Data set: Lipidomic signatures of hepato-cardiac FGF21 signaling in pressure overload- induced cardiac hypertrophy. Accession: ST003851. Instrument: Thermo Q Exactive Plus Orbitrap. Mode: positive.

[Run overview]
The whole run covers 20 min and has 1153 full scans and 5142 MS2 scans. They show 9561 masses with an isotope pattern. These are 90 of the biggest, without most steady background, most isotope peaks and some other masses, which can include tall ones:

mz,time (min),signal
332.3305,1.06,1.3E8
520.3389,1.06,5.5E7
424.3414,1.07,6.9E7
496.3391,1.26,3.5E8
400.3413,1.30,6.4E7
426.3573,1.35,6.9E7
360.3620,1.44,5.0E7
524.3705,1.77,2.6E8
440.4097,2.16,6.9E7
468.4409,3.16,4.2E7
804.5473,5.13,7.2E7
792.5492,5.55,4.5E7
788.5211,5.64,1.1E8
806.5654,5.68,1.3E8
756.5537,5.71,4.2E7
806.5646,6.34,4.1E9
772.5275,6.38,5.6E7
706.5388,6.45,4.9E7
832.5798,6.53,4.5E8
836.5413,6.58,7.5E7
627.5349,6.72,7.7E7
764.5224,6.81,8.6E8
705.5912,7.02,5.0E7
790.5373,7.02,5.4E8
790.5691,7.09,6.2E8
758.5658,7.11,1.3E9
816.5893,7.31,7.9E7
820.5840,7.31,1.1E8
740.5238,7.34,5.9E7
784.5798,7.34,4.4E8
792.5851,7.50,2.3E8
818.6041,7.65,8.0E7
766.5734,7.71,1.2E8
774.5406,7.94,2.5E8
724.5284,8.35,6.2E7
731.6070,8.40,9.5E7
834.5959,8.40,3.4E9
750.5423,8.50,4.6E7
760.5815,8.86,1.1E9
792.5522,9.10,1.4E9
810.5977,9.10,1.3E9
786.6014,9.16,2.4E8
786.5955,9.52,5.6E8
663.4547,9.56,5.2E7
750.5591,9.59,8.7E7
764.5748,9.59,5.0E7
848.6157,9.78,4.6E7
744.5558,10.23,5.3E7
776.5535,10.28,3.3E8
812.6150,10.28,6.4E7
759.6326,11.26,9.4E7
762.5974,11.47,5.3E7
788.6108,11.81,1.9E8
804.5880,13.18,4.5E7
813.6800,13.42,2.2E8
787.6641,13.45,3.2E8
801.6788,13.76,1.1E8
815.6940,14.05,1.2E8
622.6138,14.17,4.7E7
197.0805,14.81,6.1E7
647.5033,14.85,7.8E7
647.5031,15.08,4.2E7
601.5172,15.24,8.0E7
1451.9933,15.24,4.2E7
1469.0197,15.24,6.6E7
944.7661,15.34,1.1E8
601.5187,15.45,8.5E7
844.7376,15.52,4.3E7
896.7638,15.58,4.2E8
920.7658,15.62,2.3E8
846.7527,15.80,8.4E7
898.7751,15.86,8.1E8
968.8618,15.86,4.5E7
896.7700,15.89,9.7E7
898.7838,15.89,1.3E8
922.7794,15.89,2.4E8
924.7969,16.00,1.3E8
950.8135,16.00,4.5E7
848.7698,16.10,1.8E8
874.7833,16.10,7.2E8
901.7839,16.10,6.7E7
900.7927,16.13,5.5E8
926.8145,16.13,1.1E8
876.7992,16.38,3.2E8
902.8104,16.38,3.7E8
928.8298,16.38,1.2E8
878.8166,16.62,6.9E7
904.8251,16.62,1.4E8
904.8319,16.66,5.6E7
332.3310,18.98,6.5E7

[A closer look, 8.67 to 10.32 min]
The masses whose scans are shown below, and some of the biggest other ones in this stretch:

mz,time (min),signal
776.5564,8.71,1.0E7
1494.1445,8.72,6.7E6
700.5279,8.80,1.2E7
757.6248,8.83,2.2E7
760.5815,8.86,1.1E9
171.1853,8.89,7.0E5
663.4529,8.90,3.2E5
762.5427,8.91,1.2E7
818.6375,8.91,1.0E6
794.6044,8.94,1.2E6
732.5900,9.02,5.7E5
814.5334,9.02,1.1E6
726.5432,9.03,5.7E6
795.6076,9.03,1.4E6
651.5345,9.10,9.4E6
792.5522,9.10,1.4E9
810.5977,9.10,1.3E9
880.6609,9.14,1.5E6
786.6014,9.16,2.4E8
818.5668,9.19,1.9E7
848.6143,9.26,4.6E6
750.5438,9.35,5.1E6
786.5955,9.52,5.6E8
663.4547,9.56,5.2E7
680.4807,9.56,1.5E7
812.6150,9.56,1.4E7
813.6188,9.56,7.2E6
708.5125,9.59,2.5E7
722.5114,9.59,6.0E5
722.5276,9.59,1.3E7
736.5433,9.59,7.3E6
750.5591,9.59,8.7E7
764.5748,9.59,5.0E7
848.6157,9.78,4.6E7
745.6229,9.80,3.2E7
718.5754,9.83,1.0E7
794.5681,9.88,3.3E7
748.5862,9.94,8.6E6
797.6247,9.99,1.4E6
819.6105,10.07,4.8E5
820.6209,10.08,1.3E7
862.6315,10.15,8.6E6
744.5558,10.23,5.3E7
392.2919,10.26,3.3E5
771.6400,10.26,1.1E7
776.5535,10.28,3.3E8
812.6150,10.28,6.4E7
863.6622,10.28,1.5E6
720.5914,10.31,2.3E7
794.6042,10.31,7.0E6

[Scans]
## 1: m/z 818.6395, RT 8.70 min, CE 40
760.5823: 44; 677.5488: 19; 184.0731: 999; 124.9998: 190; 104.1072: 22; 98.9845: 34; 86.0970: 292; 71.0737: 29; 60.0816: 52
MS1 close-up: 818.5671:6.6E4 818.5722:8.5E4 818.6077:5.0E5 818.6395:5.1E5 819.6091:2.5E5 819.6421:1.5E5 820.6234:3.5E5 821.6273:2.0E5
By mass alone: 86.0970 C5H12N+, 60.0816 C3H10N+. No formula scored well. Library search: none. The spectrum may be mixed.

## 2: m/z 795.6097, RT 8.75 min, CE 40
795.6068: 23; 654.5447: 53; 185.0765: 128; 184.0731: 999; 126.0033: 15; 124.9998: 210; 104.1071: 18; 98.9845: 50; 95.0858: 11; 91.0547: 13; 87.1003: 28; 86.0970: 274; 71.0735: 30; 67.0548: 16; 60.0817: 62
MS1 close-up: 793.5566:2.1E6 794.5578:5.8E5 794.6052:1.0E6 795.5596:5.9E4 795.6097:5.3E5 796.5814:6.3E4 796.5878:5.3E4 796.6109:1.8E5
Probably PC O-38:5, C46H84NO7P, as [M+H]+. What was isolated is the M+1 isotope of that ion.

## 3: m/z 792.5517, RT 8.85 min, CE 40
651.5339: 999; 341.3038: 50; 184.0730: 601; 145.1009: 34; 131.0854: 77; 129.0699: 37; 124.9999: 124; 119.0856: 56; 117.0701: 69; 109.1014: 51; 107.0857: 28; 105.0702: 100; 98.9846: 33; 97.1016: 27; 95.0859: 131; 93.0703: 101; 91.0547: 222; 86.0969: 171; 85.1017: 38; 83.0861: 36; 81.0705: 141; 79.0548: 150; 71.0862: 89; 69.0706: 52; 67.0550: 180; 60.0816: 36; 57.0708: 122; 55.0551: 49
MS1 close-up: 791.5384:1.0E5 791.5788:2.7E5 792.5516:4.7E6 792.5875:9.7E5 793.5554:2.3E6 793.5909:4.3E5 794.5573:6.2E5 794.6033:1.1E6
Best ion formula, uncertain: C45H79NO8P+. Likely class: Glycerophospholipids.
Fragment ions:
- 55.0551 C4H7+
- 57.0708 C4H9+
- 67.0550 C5H7+
- 69.0706 C5H9+
- 71.0862 C5H11+
- 79.0548 C6H7+
- 81.0705 C6H9+
- 86.0969 C5H12N+
- 91.0547 C7H7+
- 93.0703 C7H9+
- 95.0859 C7H11+
- 105.0702 C8H9+
- 109.1014 C8H13+
- 117.0701 C9H9+
- 119.0856 C9H11+
- 124.9999 C2H6O4P+
- 131.0854 C10H11+
- 184.0730 C5H15NO4P+

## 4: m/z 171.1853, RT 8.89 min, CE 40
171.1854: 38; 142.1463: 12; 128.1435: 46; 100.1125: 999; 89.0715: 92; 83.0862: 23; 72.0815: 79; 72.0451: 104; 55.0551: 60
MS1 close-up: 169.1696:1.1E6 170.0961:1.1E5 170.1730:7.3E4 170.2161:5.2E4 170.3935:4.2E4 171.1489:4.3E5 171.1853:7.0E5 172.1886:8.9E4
Ion C10H23N2+, likely [M+H]+ of C10H22N2; structure open.
Fragment ions:
- 55.0551 C4H7+
- 72.0815 C4H10N+ (C6H13N lost)
- 100.1125 C6H14N+ (C4H9N lost)
- 128.1435 C8H18N+ (C2H5N lost)
- 171.1854 C10H23N2+ precursor

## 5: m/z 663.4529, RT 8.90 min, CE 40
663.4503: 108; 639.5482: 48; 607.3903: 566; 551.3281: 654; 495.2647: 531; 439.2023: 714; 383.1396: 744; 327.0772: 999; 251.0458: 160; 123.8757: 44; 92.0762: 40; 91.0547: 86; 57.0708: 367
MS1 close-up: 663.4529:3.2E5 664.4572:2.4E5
Mass differences fit C4H8 to 607.3903. By mass alone: 91.0547 C7H7+, 57.0708 C4H9+. Tentative formulas, best first: C42H64O4P+ 0.40. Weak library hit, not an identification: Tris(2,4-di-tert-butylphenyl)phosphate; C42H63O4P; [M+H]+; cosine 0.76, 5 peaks.

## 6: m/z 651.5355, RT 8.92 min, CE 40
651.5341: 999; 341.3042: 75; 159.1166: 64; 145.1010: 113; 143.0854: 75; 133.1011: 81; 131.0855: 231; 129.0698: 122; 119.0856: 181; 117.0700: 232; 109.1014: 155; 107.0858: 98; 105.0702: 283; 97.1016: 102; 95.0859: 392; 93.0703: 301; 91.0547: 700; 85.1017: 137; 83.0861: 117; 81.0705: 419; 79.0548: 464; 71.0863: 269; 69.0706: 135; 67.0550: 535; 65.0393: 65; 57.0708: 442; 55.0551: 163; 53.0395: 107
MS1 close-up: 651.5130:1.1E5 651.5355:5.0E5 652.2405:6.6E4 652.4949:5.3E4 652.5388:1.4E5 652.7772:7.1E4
Best ion formula, uncertain: C43H71O4+.
Fragment ions:
- 53.0395 C4H5+
- 55.0551 C4H7+
- 57.0708 C4H9+
- 65.0393 C5H5+
- 67.0550 C5H7+
- 69.0706 C5H9+
- 71.0863 C5H11+
- 79.0548 C6H7+
- 81.0705 C6H9+
- 83.0861 C6H11+
- 85.1017 C6H13+
- 91.0547 C7H7+
- 93.0703 C7H9+
- 95.0859 C7H11+
- 97.1016 C7H13+
- 105.0702 C8H9+
- 107.0858 C8H11+
- 109.1014 C8H13+
- 117.0700 C9H9+
- 119.0856 C9H11+
- 129.0698 C10H9+
- 131.0855 C10H11+
- 133.1011 C10H13+
- 143.0854 C11H11+
- 145.1010 C11H13+
- 159.1166 C12H15+
- 341.3042 C21H41O3+
- 651.5341 C43H71O4+ precursor

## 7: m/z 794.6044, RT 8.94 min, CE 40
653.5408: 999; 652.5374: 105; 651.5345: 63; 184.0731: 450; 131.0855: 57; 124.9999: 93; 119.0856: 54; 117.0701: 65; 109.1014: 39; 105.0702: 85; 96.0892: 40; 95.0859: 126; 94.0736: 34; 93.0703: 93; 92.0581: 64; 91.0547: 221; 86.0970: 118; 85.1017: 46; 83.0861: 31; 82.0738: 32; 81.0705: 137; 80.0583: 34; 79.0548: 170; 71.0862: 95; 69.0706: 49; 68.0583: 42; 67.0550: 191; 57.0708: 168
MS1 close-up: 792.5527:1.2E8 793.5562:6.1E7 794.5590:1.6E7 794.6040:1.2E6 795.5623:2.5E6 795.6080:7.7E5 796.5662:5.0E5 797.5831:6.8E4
Probably PC O-38:5, C46H84NO7P, as [M+H]+. A better scan would help confirm this. The spectrum may be mixed.
Fragment ions:
- 57.0708 C4H9+
- 67.0550 C5H7+
- 69.0706 C5H9+
- 71.0862 C5H11+
- 79.0548 C6H7+
- 81.0705 C6H9+
- 85.1017 C6H13+
- 86.0970 C5H12N+
- 91.0547 C7H7+
- 93.0703 C7H9+
- 95.0859 C7H11+
- 105.0702 C8H9+
- 117.0701 C9H9+
- 119.0856 C9H11+
- 124.9999 C2H6O4P+
- 131.0855 C10H11+
- 184.0731 C5H15NO4P+

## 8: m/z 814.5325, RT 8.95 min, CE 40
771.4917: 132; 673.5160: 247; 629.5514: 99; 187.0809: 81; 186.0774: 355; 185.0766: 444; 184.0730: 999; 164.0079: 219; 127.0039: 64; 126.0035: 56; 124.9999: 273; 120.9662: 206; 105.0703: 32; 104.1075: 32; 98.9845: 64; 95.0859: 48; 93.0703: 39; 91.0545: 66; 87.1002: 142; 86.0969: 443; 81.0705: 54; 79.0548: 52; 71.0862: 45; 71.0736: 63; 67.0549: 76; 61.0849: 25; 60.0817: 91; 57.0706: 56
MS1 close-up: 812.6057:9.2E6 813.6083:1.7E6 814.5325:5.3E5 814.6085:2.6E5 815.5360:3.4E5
Best ion formula, uncertain: C45H78NNaO8P+.
Fragment ions:
- 57.0706 C4H9+
- 60.0817 C3H10N+
- 67.0549 C5H7+
- 71.0862 C5H11+
- 79.0548 C6H7+
- 81.0705 C6H9+
- 86.0969 C5H12N+
- 91.0545 C7H7+
- 95.0859 C7H11+
- 164.0079 C2H8NNaO4P+
- 186.0774 C8H12NO4+
- 771.4917 C43H73NaO8P+ (C2H5N lost)

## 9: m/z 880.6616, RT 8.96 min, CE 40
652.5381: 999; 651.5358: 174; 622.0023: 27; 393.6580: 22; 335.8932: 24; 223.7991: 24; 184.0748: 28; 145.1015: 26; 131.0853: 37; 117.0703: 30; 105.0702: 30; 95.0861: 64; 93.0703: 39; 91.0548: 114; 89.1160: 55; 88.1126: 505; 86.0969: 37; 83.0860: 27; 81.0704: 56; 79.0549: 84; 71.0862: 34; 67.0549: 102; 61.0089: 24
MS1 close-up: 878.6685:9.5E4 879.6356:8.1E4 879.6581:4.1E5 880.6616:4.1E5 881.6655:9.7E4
By mass alone: 95.0861 C7H11+, 91.0548 C7H7+, 88.1126 C5H14N+, 81.0704 C6H9+, 79.0549 C6H7+, 67.0549 C5H7+. No formula scored well. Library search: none.

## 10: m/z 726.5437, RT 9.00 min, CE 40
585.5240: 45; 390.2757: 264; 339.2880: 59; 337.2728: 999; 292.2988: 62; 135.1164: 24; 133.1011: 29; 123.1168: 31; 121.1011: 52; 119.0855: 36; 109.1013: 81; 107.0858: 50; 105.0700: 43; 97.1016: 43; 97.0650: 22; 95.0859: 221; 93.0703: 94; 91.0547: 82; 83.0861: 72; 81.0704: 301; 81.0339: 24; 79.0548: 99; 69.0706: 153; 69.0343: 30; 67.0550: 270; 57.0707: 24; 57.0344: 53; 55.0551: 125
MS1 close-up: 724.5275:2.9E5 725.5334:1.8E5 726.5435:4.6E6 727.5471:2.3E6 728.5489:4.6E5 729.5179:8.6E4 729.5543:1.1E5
Composition C41H77NO7P+; not identified further. Likely class: Glycerophospholipids.
Fragment ions:
- 55.0551 C4H7+
- 57.0344 C3H5O+
- 67.0550 C5H7+
- 69.0706 C5H9+
- 79.0548 C6H7+
- 81.0704 C6H9+
- 83.0861 C6H11+
- 91.0547 C7H7+
- 93.0703 C7H9+
- 95.0859 C7H11+
- 97.1016 C7H13+
- 105.0700 C8H9+
- 107.0858 C8H11+
- 109.1013 C8H13+
- 121.1011 C9H13+
- 337.2728 C21H37O3+
- 390.2757 C20H41NO4P+
- 585.5240 C39H69O3+

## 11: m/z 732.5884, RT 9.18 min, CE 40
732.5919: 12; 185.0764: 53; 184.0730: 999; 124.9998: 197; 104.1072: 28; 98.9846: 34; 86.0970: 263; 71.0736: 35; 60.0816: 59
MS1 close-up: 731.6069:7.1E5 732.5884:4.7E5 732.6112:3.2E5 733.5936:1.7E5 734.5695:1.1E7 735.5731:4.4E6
Level 3: PC O-33:1 | C41H82NO7P | [M+H]+.
Fragment ions:
- 60.0816 C3H10N+
- 86.0970 C5H12N+
- 124.9998 C2H6O4P+
- 184.0730 C5H15NO4P+
- 732.5919 C41H83NO7P+ precursor

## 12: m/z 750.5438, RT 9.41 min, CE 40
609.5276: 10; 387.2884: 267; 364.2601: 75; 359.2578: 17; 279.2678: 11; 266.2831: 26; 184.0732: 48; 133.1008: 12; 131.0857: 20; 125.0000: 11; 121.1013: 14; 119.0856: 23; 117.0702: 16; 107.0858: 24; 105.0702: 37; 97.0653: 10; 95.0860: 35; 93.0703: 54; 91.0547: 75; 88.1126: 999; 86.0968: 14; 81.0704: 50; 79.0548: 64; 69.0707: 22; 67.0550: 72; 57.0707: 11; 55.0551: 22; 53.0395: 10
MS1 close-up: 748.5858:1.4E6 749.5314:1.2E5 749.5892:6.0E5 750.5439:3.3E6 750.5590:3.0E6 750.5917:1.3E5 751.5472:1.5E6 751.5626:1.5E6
Composition C43H77NO7P+; not identified further. Likely class: Glycerophospholipids.
Fragment ions:
- 67.0550 C5H7+
- 79.0548 C6H7+
- 81.0704 C6H9+
- 88.1126 C5H14N+
- 91.0547 C7H7+
- 93.0703 C7H9+
- 184.0732 C5H15NO4P+
- 364.2601 C18H39NO4P+
- 387.2884 C25H39O3+

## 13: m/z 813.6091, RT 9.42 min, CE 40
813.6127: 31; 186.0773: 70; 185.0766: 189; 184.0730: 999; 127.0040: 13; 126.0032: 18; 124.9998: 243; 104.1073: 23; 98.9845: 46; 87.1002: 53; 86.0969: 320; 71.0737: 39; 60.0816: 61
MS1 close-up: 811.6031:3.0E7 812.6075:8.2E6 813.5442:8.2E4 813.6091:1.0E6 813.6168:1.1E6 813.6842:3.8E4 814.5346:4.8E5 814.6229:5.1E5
Composition C43H87N2NaO8P+; not identified further. Another ion of the same compound would help confirm this.
Fragment ions:
- 60.0816 C3H10N+
- 86.0969 C5H12N+
- 813.6127 C43H87N2NaO8P+ precursor

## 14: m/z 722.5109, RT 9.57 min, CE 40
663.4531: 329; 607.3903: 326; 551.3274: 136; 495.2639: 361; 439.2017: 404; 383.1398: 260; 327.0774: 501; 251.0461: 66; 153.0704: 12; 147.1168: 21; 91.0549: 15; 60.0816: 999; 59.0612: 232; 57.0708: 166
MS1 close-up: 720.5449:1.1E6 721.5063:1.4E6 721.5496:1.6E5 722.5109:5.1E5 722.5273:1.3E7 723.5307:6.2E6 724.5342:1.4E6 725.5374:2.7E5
Composition C43H73KNO5+; not identified further. Another ion of the same compound would help confirm this.
Fragment ions:
- 57.0708 C4H9+
- 60.0816 C3H10N+
- 251.0461 C14H12KO2+
- 327.0774 C20H16KO2+
- 383.1398 C24H24KO2+

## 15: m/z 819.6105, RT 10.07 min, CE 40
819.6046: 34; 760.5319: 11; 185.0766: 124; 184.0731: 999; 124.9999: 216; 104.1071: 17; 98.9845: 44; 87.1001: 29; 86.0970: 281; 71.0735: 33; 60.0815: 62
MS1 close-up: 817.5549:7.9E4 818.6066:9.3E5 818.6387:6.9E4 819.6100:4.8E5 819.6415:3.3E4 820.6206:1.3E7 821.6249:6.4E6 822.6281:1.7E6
Probably PC O-40:7, C48H84NO7P, as [M+H]+. What was isolated is the M+1 isotope of that ion.

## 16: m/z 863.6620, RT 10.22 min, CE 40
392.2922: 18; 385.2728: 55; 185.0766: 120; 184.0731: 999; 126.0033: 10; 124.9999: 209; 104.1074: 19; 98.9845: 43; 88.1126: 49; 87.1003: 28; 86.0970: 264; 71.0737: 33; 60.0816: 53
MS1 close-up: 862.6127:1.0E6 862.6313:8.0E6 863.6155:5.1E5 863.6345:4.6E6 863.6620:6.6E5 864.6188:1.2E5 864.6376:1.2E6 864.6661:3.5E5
By mass alone: 86.0970 C5H12N+, 60.0816 C3H10N+. No formula scored well. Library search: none. The spectrum may be mixed.

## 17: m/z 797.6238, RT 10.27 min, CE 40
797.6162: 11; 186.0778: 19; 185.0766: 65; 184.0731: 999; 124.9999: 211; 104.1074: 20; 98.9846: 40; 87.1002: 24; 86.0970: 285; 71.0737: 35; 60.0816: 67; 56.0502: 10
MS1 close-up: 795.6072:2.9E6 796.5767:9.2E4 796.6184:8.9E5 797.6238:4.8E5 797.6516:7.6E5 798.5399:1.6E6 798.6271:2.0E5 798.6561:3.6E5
By mass alone: 86.0970 C5H12N+, 60.0816 C3H10N+. No formula scored well. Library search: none. The spectrum may be mixed.

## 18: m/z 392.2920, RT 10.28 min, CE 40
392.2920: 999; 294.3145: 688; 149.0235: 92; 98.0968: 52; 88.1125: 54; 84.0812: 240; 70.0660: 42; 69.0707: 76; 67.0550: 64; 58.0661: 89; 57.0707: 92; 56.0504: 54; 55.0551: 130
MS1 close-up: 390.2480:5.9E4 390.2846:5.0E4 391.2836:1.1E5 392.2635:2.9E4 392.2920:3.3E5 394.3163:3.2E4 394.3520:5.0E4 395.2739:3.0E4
Composition C20H43NO4P+; not identified further.
Fragment ions:
- 55.0551 C4H7+
- 56.0504 C3H6N+
- 57.0707 C4H9+
- 58.0661 C3H8N+
- 67.0550 C5H7+
- 69.0707 C5H9+
- 70.0660 C4H8N+
- 84.0812 C5H10N+
- 88.1125 C5H14N+
- 98.0968 C6H12N+
- 294.3145 C20H40N+ (H3PO4 lost)
- 392.2920 C20H43NO4P+ precursor

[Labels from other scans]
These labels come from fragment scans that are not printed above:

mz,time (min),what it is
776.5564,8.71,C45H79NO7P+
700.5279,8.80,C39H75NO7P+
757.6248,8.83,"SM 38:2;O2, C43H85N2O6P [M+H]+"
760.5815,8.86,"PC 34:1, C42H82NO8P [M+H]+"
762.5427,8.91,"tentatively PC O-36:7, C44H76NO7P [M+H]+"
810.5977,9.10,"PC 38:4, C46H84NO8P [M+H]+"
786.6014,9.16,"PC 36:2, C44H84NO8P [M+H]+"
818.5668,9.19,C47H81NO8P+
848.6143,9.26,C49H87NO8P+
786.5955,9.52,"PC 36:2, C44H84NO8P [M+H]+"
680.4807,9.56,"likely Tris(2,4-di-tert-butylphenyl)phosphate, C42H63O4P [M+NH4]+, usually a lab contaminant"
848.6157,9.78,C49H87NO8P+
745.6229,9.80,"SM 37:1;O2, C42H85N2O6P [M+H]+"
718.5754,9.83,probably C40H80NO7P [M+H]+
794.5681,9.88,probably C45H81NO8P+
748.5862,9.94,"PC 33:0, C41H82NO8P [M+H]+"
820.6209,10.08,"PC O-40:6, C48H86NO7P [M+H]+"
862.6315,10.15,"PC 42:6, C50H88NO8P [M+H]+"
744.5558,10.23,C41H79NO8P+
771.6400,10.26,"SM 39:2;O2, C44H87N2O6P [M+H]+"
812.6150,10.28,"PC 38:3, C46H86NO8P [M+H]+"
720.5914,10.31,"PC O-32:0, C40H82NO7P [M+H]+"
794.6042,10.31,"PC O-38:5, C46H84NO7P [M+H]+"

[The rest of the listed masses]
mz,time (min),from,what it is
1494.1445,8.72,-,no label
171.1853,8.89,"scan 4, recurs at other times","probably C10H22N2 [M+H]+ (perhaps background, or a peak's tail)"
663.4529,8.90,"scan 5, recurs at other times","no label (perhaps background, or a peak's tail)"
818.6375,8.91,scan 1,no label
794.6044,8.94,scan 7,"likely PC O-38:5, C46H84NO7P [M+H]+ (the spectrum may be mixed)"
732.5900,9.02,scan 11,"PC O-33:1, C41H82NO7P [M+H]+"
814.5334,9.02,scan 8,tentatively C45H78NNaO8P+
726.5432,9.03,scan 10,C41H77NO7P+
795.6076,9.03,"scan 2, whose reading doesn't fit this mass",no label
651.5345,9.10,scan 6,tentatively C43H71O4+
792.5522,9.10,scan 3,tentatively C45H79NO8P+
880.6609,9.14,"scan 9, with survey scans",probably an isotope peak of 879.6575
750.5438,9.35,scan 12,C43H77NO7P+
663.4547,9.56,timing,"probably [M+H]+ of the molecule that gives 680.4807 (likely Tris(2,4-di-tert-butylphenyl)phosphate), usually a lab contaminant"
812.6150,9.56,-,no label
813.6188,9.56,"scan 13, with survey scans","probably an isotope peak of 812.6150, and not the ion that its scan alone suggests"
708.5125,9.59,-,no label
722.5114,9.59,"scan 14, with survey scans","probably an isotope peak of 721.5068, and not the ion that its scan alone suggests"
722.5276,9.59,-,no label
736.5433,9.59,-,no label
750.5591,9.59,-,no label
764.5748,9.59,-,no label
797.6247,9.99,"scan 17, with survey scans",probably an isotope peak of 796.6213
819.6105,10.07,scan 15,perhaps an isotope peak of C48H85NO7P+
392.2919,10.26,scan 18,C20H43NO4P+
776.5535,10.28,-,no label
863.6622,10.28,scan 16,no label

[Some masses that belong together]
- At 9.56 min, 2 masses probably come from one molecule, likely Tris(2,4-di-tert-butylphenyl)phosphate (C42H63O4P), usually a lab contaminant: 680.4807 [M+NH4]+ and 663.4547 [M+H]+.